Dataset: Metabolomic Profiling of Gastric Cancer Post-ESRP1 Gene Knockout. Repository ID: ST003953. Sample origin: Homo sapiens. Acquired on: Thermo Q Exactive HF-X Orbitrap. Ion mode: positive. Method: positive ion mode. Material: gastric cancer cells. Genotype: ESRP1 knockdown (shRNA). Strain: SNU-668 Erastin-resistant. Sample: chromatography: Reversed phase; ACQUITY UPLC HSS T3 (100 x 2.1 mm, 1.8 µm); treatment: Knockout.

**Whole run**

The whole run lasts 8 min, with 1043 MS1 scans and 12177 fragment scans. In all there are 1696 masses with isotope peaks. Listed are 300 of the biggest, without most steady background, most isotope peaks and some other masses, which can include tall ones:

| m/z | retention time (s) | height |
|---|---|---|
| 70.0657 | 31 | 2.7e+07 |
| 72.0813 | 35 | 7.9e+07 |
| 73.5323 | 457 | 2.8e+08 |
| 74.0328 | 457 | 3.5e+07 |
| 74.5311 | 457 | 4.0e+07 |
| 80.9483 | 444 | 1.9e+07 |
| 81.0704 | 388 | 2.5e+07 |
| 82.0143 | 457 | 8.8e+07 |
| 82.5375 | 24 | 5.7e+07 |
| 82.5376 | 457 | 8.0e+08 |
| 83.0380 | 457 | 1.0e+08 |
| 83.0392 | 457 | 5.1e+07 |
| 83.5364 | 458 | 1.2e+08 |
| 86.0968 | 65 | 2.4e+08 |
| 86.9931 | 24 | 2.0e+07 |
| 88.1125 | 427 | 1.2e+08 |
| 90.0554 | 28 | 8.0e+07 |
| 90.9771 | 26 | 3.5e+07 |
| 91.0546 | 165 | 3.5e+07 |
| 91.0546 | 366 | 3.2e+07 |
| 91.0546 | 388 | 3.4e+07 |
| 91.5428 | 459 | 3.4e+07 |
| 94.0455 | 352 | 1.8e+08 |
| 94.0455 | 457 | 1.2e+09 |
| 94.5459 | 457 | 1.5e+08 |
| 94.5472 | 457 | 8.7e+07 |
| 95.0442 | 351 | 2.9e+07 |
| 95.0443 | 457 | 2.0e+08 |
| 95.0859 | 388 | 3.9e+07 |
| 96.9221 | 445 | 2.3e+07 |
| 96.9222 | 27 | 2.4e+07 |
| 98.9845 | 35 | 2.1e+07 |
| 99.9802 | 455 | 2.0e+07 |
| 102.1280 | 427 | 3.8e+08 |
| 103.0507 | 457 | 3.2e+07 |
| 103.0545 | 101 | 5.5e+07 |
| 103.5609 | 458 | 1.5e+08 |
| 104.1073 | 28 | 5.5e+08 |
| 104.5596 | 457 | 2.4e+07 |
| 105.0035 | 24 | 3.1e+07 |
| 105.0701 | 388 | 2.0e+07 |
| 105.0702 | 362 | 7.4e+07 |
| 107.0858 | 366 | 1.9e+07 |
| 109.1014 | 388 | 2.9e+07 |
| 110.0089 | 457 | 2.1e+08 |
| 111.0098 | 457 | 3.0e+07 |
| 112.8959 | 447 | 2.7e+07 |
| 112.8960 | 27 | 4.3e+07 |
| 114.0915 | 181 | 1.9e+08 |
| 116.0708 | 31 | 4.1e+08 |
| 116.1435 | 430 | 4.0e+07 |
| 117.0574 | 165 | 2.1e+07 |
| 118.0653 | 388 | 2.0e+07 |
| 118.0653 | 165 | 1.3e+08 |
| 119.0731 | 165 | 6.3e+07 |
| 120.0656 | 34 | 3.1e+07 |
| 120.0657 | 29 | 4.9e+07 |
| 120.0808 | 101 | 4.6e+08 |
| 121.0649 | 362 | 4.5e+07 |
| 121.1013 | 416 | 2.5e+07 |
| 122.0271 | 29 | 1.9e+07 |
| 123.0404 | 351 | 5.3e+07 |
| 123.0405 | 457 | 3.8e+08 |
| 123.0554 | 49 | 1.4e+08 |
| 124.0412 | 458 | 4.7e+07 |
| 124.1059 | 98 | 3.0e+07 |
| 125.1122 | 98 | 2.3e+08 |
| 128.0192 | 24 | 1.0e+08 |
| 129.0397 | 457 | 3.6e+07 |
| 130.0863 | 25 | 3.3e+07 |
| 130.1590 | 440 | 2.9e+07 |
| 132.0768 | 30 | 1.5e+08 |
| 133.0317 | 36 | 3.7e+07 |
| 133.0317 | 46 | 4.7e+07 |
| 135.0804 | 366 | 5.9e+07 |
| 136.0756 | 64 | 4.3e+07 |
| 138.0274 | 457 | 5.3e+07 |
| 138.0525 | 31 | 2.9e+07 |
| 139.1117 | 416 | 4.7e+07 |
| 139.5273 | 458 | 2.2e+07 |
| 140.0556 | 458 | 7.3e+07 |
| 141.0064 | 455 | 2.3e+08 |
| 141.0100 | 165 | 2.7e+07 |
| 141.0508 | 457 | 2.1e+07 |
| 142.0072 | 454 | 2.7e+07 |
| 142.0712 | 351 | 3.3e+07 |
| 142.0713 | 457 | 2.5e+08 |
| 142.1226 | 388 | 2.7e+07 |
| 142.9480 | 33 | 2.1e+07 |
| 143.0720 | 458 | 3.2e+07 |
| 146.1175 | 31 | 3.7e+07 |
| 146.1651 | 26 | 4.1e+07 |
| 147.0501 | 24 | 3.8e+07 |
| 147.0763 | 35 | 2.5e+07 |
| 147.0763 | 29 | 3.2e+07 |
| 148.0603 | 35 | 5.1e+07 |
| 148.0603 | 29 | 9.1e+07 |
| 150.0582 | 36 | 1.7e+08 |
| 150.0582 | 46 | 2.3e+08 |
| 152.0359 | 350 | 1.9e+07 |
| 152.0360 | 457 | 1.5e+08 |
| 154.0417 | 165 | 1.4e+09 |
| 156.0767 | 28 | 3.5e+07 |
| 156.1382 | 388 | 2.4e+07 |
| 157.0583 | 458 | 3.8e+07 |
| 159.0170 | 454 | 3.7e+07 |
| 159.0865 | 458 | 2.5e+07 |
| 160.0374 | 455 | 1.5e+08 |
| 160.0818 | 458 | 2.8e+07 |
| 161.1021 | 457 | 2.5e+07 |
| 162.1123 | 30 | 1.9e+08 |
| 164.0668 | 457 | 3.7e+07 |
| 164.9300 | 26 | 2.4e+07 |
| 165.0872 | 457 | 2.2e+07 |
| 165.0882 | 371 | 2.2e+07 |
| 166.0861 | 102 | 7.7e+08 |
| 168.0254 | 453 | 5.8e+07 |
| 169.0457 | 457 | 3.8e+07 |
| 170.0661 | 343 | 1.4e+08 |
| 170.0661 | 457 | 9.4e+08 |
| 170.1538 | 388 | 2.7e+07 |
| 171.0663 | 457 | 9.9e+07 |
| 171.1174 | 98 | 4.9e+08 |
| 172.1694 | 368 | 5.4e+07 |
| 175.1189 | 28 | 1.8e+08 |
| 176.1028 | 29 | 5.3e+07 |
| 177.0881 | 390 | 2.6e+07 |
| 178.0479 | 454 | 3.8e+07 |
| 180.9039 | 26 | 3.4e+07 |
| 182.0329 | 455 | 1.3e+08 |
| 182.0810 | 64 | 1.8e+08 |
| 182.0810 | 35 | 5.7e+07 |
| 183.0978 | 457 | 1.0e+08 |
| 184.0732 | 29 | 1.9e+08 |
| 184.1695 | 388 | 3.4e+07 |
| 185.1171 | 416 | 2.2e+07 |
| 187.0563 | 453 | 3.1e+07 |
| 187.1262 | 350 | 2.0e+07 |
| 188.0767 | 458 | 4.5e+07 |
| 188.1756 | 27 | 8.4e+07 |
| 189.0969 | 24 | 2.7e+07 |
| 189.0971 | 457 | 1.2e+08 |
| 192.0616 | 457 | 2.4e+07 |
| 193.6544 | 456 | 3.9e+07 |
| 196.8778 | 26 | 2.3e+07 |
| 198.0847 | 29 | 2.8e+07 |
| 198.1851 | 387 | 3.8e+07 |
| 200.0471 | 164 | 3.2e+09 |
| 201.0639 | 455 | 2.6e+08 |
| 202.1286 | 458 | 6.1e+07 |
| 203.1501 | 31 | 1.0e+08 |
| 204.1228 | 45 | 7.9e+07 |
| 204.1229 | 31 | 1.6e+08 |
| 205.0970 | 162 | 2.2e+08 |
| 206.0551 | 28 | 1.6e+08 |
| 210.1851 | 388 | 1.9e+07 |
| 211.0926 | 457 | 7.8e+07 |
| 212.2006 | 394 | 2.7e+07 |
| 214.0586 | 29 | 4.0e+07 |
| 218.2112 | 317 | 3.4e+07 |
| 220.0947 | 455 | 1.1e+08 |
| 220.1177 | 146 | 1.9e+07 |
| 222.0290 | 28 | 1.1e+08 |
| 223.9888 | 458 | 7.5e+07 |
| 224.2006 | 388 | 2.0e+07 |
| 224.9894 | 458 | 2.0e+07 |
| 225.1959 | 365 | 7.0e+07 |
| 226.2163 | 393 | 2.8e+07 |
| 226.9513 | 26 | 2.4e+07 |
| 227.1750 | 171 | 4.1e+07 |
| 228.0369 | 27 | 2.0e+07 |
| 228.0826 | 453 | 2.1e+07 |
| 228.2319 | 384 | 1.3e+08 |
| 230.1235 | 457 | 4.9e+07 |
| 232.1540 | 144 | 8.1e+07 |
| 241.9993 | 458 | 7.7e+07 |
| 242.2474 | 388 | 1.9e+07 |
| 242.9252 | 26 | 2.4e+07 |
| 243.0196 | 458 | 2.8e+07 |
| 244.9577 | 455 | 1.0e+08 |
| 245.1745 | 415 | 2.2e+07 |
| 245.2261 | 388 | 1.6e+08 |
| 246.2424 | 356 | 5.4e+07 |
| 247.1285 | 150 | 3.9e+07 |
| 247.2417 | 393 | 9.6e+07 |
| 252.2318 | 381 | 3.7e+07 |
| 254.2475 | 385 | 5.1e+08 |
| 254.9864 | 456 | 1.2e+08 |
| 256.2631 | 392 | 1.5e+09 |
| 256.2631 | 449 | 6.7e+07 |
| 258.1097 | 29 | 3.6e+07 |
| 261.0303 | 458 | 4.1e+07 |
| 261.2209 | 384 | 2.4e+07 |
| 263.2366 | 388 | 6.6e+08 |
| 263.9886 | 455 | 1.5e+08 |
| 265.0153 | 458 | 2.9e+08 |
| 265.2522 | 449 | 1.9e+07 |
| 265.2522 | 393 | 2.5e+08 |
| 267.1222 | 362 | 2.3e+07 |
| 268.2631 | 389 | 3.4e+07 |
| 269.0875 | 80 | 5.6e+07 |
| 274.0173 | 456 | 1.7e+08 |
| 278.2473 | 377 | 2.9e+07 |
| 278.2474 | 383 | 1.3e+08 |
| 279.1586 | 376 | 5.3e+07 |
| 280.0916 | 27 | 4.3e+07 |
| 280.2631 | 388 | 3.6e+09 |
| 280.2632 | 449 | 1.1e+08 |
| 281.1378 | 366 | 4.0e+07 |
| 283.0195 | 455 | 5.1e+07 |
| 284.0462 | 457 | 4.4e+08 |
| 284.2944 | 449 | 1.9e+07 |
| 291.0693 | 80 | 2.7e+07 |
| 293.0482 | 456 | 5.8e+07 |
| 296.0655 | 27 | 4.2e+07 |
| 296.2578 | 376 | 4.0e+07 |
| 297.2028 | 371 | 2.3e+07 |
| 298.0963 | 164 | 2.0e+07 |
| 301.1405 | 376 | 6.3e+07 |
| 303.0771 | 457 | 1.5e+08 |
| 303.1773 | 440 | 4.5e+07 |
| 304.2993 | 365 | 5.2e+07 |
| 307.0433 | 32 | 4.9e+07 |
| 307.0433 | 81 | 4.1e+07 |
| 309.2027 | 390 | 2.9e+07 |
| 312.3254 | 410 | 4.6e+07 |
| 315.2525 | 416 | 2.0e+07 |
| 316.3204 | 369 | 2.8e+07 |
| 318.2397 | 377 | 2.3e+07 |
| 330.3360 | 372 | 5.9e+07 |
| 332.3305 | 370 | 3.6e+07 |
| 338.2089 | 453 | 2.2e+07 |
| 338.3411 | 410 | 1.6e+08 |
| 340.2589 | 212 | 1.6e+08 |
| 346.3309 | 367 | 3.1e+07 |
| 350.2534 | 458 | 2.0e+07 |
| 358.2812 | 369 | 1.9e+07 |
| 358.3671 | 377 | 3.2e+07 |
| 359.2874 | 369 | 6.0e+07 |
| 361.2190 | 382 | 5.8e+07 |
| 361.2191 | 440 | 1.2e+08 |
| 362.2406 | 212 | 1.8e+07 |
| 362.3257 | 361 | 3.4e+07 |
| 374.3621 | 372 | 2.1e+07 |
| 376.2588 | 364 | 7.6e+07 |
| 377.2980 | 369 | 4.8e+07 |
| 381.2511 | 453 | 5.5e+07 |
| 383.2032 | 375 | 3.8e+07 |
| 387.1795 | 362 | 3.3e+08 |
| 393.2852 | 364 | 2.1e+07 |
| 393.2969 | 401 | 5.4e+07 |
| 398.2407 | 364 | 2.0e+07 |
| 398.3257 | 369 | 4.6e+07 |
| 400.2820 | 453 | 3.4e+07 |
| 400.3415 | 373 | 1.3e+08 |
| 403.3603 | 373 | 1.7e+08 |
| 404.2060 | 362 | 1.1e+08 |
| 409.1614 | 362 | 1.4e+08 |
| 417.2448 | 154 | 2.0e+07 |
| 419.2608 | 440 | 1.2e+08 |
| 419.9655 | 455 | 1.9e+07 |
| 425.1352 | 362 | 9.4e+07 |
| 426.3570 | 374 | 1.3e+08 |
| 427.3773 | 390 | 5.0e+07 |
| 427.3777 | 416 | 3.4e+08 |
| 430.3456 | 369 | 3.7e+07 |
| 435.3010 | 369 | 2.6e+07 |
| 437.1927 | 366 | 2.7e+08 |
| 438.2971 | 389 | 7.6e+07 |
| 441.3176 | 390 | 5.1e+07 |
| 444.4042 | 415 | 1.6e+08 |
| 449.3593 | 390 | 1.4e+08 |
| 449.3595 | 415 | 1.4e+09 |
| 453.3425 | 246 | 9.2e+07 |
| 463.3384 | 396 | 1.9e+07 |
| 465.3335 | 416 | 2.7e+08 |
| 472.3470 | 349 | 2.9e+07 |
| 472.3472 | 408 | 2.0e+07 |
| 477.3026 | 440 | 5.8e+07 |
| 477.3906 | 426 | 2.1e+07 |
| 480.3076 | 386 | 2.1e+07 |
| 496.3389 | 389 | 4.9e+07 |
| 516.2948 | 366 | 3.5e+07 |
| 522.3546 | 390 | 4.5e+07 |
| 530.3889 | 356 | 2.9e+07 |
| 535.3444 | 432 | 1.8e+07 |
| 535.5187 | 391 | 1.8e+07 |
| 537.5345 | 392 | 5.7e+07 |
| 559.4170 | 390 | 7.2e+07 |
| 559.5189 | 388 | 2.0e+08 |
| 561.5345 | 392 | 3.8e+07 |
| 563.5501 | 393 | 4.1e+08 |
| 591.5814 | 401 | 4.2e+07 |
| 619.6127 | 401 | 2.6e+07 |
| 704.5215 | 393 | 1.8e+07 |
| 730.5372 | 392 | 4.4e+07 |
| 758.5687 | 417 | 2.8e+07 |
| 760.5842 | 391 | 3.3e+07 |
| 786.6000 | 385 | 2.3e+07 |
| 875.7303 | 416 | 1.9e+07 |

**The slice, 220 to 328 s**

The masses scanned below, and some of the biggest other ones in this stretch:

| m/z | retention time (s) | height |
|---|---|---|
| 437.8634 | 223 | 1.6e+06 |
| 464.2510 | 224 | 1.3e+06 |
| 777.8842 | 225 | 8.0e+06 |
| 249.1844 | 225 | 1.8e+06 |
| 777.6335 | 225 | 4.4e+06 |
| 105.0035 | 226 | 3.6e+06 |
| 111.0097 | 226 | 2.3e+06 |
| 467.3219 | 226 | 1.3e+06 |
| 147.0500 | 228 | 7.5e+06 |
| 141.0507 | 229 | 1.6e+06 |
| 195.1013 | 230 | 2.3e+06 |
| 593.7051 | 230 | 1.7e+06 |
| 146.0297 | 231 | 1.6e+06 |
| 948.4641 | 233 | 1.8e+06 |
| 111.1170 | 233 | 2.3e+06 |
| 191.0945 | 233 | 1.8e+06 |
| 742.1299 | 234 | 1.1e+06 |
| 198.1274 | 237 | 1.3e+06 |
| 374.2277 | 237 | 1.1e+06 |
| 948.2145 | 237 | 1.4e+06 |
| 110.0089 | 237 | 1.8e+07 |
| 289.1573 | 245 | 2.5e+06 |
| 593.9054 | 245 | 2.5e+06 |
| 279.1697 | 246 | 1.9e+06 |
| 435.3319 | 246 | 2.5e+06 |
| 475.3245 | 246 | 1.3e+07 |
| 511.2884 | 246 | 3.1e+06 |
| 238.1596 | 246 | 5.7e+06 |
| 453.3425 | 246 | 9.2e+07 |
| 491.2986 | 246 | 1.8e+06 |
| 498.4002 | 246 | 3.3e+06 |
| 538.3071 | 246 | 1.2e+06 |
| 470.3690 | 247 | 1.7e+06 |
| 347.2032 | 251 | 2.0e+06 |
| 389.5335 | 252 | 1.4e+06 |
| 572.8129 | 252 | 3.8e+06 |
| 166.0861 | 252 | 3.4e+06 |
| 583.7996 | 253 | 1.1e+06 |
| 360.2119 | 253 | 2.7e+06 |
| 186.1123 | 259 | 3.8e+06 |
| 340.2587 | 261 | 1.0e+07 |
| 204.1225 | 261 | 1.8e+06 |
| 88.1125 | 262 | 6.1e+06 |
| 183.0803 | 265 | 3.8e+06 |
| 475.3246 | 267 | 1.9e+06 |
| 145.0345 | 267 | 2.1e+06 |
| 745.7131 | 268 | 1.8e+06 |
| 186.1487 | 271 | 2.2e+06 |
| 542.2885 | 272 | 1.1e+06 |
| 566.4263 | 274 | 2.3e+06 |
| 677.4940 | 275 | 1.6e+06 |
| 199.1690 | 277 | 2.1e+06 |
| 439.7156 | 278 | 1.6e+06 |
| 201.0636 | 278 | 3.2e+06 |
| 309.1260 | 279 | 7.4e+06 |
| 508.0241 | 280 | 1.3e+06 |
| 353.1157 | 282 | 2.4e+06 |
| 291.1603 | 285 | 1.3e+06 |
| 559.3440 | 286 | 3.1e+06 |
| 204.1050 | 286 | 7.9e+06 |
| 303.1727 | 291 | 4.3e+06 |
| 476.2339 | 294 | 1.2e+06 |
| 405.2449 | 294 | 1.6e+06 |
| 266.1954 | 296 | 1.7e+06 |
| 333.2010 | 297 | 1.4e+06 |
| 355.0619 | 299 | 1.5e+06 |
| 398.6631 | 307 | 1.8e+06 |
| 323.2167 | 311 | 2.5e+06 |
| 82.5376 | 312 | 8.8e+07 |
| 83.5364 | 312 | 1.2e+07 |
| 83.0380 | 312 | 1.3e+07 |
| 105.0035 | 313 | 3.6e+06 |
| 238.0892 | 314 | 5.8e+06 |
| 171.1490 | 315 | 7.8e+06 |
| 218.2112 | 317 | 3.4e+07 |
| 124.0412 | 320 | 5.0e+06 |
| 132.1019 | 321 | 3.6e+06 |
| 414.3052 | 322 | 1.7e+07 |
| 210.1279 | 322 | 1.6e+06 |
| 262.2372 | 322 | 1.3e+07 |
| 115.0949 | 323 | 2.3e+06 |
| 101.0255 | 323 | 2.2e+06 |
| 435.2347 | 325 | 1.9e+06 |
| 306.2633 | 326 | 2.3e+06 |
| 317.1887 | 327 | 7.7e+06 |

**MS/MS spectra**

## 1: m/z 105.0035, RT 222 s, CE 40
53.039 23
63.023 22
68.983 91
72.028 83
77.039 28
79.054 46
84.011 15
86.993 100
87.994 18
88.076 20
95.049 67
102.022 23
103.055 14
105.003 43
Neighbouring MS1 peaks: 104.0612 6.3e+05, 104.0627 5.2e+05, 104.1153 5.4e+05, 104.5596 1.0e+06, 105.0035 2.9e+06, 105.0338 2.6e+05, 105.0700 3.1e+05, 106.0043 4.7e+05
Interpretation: Losses from the precursor: H2O to 86.993, 2 H2O to 68.983.

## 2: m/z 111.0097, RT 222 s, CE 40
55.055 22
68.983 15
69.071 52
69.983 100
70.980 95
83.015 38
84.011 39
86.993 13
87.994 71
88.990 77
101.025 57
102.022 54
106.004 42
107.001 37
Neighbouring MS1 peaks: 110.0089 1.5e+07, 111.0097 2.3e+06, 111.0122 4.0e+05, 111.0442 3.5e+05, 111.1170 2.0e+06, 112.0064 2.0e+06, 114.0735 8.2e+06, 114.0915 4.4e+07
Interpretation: Losses from the precursor: CO to 83.015. The spectrum may be mixed.

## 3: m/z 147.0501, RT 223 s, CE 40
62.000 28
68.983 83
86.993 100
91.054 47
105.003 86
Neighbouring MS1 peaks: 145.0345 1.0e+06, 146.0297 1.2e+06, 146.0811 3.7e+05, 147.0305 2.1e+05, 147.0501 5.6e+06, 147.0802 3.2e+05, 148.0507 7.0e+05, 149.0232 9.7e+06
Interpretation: Reads as magnesium adduct ion (MgC4H11O4+).

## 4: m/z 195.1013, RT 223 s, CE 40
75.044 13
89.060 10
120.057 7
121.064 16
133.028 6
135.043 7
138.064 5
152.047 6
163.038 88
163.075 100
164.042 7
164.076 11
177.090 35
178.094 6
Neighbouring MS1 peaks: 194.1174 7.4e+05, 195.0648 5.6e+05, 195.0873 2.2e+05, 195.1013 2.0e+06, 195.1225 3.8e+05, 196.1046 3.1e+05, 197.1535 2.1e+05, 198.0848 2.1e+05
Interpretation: Ion formula probably C11H15O3+. The call may need more than this one scan.
Chance of each structure for C11H14O3 [M+H]+: 3,3-dimethoxy-1-phenylpropan-1-one, COC(CC(=O)c1ccccc1)OC 0.08; 1-[3-(dimethoxymethyl)phenyl]ethanone, COC(OC)c1cccc(C(C)=O)c1 0.04; something else 0.88
Peaks: 75.044 C3H7O2+; 121.064 C8H9O+ loss of C3H6O2; 135.043 C8H7O2+ loss of C3H8O; 163.075 C10H11O2+ loss of CH4O

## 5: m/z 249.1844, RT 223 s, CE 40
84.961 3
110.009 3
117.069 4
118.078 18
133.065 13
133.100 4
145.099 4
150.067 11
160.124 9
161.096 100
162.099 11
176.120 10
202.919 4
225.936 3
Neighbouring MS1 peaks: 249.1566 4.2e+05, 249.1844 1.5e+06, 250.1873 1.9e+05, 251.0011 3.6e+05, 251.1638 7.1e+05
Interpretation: C16H25O2+; most likely C16H24O2 as [M+H]+. No structure assigned.
Peaks: 117.069 C9H9+; 118.078 C9H10+•; 133.065 C9H9O+; 150.067 C9H10O2+•; 161.096 C11H13O+ loss of C5H12O; 176.120 C12H16O+•

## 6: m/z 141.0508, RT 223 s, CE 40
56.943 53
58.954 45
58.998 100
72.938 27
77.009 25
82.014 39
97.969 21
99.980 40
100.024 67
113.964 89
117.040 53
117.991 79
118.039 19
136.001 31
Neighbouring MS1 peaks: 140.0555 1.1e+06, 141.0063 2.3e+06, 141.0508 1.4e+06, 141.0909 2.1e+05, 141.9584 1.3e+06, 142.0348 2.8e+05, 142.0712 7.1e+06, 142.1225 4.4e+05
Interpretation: Reads as magnesium adduct ion (MgC4H9N2O2+). The spectrum may be mixed.

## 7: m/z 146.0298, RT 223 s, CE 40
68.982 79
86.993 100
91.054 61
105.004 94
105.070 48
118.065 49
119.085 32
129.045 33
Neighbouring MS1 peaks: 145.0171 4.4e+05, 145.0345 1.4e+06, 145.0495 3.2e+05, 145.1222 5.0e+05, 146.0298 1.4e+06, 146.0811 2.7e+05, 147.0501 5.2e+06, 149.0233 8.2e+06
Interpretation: Reads as magnesium adduct ion (MgC3H8NO4+).

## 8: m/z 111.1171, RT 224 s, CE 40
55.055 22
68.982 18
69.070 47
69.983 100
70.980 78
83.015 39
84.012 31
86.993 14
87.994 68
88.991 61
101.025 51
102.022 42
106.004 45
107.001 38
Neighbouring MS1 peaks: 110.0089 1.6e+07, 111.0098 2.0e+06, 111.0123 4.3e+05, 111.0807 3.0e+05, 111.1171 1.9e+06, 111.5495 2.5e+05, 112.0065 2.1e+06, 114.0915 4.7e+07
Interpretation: Ion formula probably C8H15+. The call may need more than this one scan. Much of the strong signal is not assigned to this ion. The spectrum may be mixed.

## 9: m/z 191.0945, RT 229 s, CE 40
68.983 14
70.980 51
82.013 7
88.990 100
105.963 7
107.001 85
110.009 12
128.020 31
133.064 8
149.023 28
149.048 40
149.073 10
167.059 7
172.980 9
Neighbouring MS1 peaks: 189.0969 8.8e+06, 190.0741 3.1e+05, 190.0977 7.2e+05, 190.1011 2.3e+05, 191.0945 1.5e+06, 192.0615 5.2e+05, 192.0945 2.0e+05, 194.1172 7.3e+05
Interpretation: Losses from the precursor: C3H6 to 149.048.

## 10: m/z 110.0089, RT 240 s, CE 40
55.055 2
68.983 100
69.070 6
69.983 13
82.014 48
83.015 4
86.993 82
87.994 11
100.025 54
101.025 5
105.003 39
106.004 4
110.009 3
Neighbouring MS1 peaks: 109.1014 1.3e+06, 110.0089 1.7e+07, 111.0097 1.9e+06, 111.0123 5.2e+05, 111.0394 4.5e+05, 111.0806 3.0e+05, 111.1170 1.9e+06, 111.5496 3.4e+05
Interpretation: Reads as magnesium adduct ion (MgC3H4NO2+).

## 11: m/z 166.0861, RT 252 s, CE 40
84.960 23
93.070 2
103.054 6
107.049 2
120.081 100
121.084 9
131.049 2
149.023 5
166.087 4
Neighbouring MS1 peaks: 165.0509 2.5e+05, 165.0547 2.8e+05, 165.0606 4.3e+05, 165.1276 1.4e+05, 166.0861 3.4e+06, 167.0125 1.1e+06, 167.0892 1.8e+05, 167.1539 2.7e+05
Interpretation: Likely Phenylalanine, NC(Cc1ccccc1)C(=O)O (C9H11NO2, [M+H]+).
Chance of each structure for C9H11NO2 [M+H]+: Phenylalanine, NC(Cc1ccccc1)C(=O)O 0.83; something else 0.17
Peaks: 103.054 C8H7+ loss of CH5NO2; 120.081 C8H10N+ phenylalanine immonium; 166.087 C9H12NO2+ (precursor)

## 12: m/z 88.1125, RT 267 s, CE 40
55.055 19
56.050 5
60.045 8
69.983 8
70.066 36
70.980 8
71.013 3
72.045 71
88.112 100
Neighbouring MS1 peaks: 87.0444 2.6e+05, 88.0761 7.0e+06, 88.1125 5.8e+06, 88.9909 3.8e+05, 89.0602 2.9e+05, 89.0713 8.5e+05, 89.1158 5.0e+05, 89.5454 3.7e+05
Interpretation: Unassigned. The spectrum may be mixed.

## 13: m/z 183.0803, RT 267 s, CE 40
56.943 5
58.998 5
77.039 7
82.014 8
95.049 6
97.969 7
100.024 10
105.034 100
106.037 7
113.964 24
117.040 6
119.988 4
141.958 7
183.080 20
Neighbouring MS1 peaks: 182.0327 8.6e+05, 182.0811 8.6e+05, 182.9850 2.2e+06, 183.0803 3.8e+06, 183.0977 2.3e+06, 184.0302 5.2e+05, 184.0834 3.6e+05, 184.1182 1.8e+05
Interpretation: Likely Benzophenone, O=C(c1ccccc1)c1ccccc1 (C13H10O, [M+H]+). Class: Benzene and substituted derivatives. The spectrum may be mixed.
Chance of each structure for C13H10O [M+H]+: Benzophenone, O=C(c1ccccc1)c1ccccc1 0.80; something else 0.20
Peaks: 77.039 C6H5+ phenyl; 95.049 C6H7O+ loss of C7H4; 105.034 C7H5O+ benzoyl; 183.080 C13H11O+ (precursor)

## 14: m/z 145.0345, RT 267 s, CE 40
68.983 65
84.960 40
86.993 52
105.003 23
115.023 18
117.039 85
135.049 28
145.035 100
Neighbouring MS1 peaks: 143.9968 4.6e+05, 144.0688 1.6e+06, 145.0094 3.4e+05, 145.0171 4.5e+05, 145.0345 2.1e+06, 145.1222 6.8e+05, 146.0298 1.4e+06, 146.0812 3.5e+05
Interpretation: Reads as magnesium adduct ion (MgC4H9O4+).

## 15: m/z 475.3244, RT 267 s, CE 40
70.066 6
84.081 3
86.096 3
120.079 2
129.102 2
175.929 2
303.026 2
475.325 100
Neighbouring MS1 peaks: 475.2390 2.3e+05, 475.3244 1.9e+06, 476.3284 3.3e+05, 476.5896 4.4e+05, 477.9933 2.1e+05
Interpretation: [M+Na]+ of C24H44N4O4; best candidate, uncertain: O=C1CCCCC(=O)NCCCCCCNC(=O)CCCCC(=O)NCCCCCCN1. Class: Lactams. This ion alone may not settle the call.
Peaks: 70.066 C4H8N+; 84.081 C5H10N+; 86.096 C5H12N+; 120.079 C6H11NNa+; 129.102 C6H13N2O+; 475.325 C24H44N4NaO4+ (precursor)

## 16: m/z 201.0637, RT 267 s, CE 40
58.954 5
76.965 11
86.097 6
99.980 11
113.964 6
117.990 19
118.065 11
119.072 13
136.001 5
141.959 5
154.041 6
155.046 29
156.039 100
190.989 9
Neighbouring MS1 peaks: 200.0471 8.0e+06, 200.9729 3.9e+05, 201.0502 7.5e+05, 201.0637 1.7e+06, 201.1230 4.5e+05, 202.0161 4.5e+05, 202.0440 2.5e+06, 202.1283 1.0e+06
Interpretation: Fragments with one fitting formula: 155.046 C6H7N2O3+, 118.065 C8H8N+. The spectrum may be mixed.

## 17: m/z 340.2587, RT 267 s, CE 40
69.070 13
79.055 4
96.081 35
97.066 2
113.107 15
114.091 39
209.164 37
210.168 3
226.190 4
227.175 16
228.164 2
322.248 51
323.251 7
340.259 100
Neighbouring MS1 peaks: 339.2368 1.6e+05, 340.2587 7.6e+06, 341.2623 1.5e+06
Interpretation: Likely O=C1CCCCCNC(=O)CCCCCNC(=O)CCCCCN1 (C18H33N3O3, [M+H]+). Class: Lactams.
Chance of each structure for C18H33N3O3 [M+H]+: O=C1CCCCCNC(=O)CCCCCNC(=O)CCCCCN1 0.75; something else 0.25
Peaks: 69.070 C5H9+; 79.055 C6H7+; 96.081 C6H10N+; 113.107 C6H13N2+; 114.091 C6H12NO+; 209.164 C12H21N2O+; 227.175 C12H23N2O2+; 322.248 C18H32N3O2+ loss of H2O; 340.259 C18H34N3O3+ (precursor)

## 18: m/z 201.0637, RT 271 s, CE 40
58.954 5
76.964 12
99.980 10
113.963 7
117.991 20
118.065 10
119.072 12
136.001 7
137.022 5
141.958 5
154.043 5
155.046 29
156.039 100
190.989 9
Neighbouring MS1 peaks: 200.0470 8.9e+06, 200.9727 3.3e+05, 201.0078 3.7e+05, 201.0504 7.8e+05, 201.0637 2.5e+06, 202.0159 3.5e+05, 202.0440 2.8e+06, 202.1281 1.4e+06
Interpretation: Fragments with one fitting formula: 155.046 C6H7N2O3+, 118.065 C8H8N+.

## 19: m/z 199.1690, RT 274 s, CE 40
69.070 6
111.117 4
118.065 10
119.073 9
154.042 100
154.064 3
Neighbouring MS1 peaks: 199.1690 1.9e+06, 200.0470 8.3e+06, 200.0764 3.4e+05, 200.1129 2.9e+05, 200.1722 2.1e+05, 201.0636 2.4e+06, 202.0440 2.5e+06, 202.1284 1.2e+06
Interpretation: Ion formula probably C12H23O2+. The call may need more than this one scan. Much of the strong signal is not assigned to this ion.

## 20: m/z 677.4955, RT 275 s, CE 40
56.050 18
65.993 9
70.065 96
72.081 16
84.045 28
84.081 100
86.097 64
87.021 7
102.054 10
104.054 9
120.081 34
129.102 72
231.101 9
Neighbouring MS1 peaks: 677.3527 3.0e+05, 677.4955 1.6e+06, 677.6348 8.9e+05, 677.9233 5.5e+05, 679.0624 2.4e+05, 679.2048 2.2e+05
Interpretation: Fragments with one fitting formula: 129.102 C6H13N2O+, 120.081 C8H10N+, 86.097 C5H12N+, 84.081 C5H10N+, 84.045 C4H6NO+, 72.081 C4H10N+, 70.065 C4H8N+, 56.050 C3H6N+. Commonly read as 120.081 (phenylalanine immonium), 86.097 (leucine or isoleucine immonium), 84.081 (lysine or pipecolate immonium), though other structures fit. Candidate ion formulas, none certain: C36H65N6O6+, score 0.24. The spectrum may be mixed.

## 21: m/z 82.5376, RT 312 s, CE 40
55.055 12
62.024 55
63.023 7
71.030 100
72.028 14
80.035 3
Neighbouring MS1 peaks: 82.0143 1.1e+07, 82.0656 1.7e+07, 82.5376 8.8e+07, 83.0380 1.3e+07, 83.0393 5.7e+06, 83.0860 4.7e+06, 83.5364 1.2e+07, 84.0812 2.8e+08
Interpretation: Unknown.

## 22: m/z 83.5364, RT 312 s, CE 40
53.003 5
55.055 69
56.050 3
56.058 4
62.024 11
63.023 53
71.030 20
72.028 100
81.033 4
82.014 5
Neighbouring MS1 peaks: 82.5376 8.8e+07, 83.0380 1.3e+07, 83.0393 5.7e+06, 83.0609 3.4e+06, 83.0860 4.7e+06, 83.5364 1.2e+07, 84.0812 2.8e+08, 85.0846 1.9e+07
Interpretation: No confident match or formula. The spectrum may be mixed.

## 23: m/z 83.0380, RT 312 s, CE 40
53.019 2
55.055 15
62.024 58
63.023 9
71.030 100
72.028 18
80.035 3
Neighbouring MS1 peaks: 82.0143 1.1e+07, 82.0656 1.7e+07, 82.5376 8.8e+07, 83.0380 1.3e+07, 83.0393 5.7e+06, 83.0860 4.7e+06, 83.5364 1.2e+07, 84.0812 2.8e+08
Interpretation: No confident match or formula. The spectrum may be mixed.

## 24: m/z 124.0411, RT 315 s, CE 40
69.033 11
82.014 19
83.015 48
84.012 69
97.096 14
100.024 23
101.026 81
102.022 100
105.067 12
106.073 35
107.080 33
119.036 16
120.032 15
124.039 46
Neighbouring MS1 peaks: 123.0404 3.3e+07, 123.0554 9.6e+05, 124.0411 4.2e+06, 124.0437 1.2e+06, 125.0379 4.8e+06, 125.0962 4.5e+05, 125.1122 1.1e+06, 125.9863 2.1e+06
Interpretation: Fragments with one fitting formula: 69.033 C4H5O+.

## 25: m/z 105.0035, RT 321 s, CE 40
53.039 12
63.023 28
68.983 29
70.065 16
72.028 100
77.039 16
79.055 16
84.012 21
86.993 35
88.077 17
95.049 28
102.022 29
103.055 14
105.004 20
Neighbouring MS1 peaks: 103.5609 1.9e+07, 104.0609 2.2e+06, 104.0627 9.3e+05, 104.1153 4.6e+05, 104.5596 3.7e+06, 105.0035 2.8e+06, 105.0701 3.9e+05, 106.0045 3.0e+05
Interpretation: Losses from the precursor: H2O to 86.993. The spectrum may be mixed.

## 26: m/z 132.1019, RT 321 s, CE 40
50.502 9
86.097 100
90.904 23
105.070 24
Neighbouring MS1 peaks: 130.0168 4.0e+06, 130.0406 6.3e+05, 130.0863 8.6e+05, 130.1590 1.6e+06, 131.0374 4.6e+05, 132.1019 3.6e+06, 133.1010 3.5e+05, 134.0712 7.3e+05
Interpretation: C6H14NO2+; most likely C6H13NO2 as [M+H]+. No structure assigned. Class: Carboxylic acids and derivatives.
Chance of each structure for C6H13NO2 [M+H]+: Isoleucine, CCC(C)C(N)C(=O)O 0.27; Leucine, CC(C)CC(N)C(=O)O 0.07; something else 0.66
Peaks: 86.097 C5H12N+ loss of CH2O2

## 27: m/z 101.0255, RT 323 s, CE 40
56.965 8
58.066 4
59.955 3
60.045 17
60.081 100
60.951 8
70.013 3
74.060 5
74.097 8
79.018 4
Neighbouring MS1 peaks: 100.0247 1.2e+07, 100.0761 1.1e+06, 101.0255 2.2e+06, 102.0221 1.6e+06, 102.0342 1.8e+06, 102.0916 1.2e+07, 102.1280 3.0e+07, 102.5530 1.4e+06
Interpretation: Unknown.

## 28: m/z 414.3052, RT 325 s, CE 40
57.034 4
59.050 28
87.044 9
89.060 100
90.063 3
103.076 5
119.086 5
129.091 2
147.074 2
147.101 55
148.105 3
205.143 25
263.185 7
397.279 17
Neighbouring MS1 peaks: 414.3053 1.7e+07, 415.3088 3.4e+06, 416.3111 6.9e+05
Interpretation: C19H44NO8+; most likely C19H40O8 as [M+NH4]+. No structure assigned.
Peaks: 59.050 C3H7O+; 87.044 C4H7O2+; 89.060 C4H9O2+; 103.076 C5H11O2+; 119.086 C9H11+; 147.101 C7H15O3+; 205.143 C10H21O4+; 397.279 C19H41O8+ loss of NH3

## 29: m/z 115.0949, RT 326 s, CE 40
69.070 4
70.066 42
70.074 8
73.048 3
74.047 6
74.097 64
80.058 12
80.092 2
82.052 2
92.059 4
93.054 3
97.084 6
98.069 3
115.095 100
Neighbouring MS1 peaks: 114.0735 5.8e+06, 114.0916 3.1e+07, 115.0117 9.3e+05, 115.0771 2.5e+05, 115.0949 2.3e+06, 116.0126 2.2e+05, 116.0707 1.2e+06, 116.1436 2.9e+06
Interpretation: Losses from the precursor: H2O + NH3 to 80.058, CH3NO to 70.074.

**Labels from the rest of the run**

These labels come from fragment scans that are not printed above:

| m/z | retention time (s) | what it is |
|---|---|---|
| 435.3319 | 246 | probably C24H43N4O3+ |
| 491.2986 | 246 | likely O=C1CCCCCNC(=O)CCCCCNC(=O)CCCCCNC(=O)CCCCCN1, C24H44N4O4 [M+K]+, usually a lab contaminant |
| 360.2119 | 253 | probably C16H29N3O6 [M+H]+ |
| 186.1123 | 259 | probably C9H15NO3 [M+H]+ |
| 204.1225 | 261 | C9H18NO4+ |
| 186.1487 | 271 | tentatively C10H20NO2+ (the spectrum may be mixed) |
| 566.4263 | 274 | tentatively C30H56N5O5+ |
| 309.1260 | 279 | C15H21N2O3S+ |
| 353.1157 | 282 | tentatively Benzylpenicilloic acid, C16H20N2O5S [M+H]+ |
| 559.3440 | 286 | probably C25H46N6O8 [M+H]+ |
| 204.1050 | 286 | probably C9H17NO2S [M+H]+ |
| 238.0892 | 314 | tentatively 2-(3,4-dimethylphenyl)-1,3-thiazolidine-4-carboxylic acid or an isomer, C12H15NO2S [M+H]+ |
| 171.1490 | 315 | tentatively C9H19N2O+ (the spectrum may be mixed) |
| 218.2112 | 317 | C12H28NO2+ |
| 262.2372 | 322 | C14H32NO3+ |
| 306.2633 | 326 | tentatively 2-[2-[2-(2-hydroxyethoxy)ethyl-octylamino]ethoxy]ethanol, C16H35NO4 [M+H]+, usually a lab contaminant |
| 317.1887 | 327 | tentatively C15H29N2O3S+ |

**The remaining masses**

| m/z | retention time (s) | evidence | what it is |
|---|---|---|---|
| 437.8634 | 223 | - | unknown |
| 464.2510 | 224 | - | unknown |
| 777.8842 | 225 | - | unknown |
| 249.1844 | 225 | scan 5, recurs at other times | probably C16H24O2 [M+H]+ (perhaps background, or a peak's tail) |
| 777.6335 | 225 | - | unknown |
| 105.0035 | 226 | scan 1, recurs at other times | unknown (perhaps background, or a peak's tail) |
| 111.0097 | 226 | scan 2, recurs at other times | unknown (perhaps background, or a peak's tail) |
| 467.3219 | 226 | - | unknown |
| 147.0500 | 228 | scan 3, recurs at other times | probably a magnesium adduct ion (perhaps background, or a peak's tail) |
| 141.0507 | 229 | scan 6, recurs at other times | probably a magnesium adduct ion (perhaps background, or a peak's tail) |
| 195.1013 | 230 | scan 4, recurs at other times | tentatively C11H15O3+ (perhaps background, or a peak's tail) |
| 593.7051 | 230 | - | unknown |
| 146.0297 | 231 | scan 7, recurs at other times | probably a magnesium adduct ion (perhaps background, or a peak's tail) |
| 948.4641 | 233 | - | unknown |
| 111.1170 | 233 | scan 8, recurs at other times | tentatively C8H15+ (the spectrum may be mixed) (perhaps background, or a peak's tail) |
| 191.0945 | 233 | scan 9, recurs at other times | unknown (perhaps background, or a peak's tail) |
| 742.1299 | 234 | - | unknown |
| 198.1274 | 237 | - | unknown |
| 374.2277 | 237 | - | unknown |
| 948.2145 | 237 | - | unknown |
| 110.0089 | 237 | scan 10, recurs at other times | probably a magnesium adduct ion (perhaps background, or a peak's tail) |
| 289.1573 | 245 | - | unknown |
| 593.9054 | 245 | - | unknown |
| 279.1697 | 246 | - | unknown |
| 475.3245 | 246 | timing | probably [M+Na]+ of the molecule that gives 491.2986 (likely O=C1CCCCCNC(=O)CCCCCNC(=O)CCCCCNC(=O)CCCCCN1), usually a lab contaminant |
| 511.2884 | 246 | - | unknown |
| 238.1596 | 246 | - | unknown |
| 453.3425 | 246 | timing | probably [M+H]+ of the molecule that gives 491.2986 (likely O=C1CCCCCNC(=O)CCCCCNC(=O)CCCCCNC(=O)CCCCCN1), usually a lab contaminant |
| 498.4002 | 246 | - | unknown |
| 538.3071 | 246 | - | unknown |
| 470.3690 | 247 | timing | probably [M+NH4]+ of the molecule that gives 491.2986 (likely O=C1CCCCCNC(=O)CCCCCNC(=O)CCCCCNC(=O)CCCCCN1), usually a lab contaminant |
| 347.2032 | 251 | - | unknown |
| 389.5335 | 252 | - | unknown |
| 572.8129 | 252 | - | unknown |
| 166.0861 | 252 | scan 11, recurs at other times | likely Phenylalanine, C9H11NO2 [M+H]+ (perhaps background, or a peak's tail) |
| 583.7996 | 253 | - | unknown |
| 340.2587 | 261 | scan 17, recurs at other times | likely O=C1CCCCCNC(=O)CCCCCNC(=O)CCCCCN1, C18H33N3O3 [M+H]+, usually a lab contaminant (perhaps background, or a peak's tail) |
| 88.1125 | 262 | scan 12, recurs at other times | unknown (perhaps background, or a peak's tail) |
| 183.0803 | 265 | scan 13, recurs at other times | likely Benzophenone, C13H10O [M+H]+ (the spectrum may be mixed), usually a lab contaminant (perhaps background, or a peak's tail) |
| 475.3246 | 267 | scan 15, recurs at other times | tentatively O=C1CCCCC(=O)NCCCCCCNC(=O)CCCCC(=O)NCCCCCCN1, C24H44N4O4 [M+Na]+, usually a lab contaminant (perhaps background, or a peak's tail) |
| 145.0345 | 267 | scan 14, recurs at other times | probably a magnesium adduct ion (perhaps background, or a peak's tail) |
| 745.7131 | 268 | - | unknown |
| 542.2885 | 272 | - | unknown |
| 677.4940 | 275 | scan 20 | unknown |
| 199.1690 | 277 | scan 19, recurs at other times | tentatively C12H23O2+ (the spectrum may be mixed) (perhaps background, or a peak's tail) |
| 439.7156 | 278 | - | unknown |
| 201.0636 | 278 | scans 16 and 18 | unknown |
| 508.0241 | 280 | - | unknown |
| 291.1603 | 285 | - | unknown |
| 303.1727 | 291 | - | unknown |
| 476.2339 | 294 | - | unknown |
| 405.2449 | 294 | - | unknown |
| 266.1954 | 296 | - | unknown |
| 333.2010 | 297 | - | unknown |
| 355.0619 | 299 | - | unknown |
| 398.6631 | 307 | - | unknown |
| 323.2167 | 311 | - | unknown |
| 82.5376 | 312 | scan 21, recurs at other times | unknown (perhaps background, or a peak's tail) |
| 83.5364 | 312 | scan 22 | unknown |
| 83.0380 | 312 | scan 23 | unknown |
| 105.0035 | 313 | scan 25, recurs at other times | unknown (perhaps background, or a peak's tail) |
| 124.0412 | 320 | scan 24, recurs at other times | unknown (perhaps background, or a peak's tail) |
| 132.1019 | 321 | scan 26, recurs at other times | probably C6H13NO2 [M+H]+ (perhaps background, or a peak's tail) |
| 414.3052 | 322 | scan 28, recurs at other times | probably C19H40O8 [M+NH4]+ (perhaps background, or a peak's tail) |
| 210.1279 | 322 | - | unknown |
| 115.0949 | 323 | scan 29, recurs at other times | unknown (perhaps background, or a peak's tail) |
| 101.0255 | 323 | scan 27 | unknown |
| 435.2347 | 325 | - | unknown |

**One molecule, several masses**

- At 246 s, 4 masses probably come from one molecule, likely O=C1CCCCCNC(=O)CCCCCNC(=O)CCCCCNC(=O)CCCCCN1 (C24H44N4O4), usually a lab contaminant: 491.2986 [M+K]+, 453.3425 [M+H]+, 475.3245 [M+Na]+ and 470.3690 [M+NH4]+.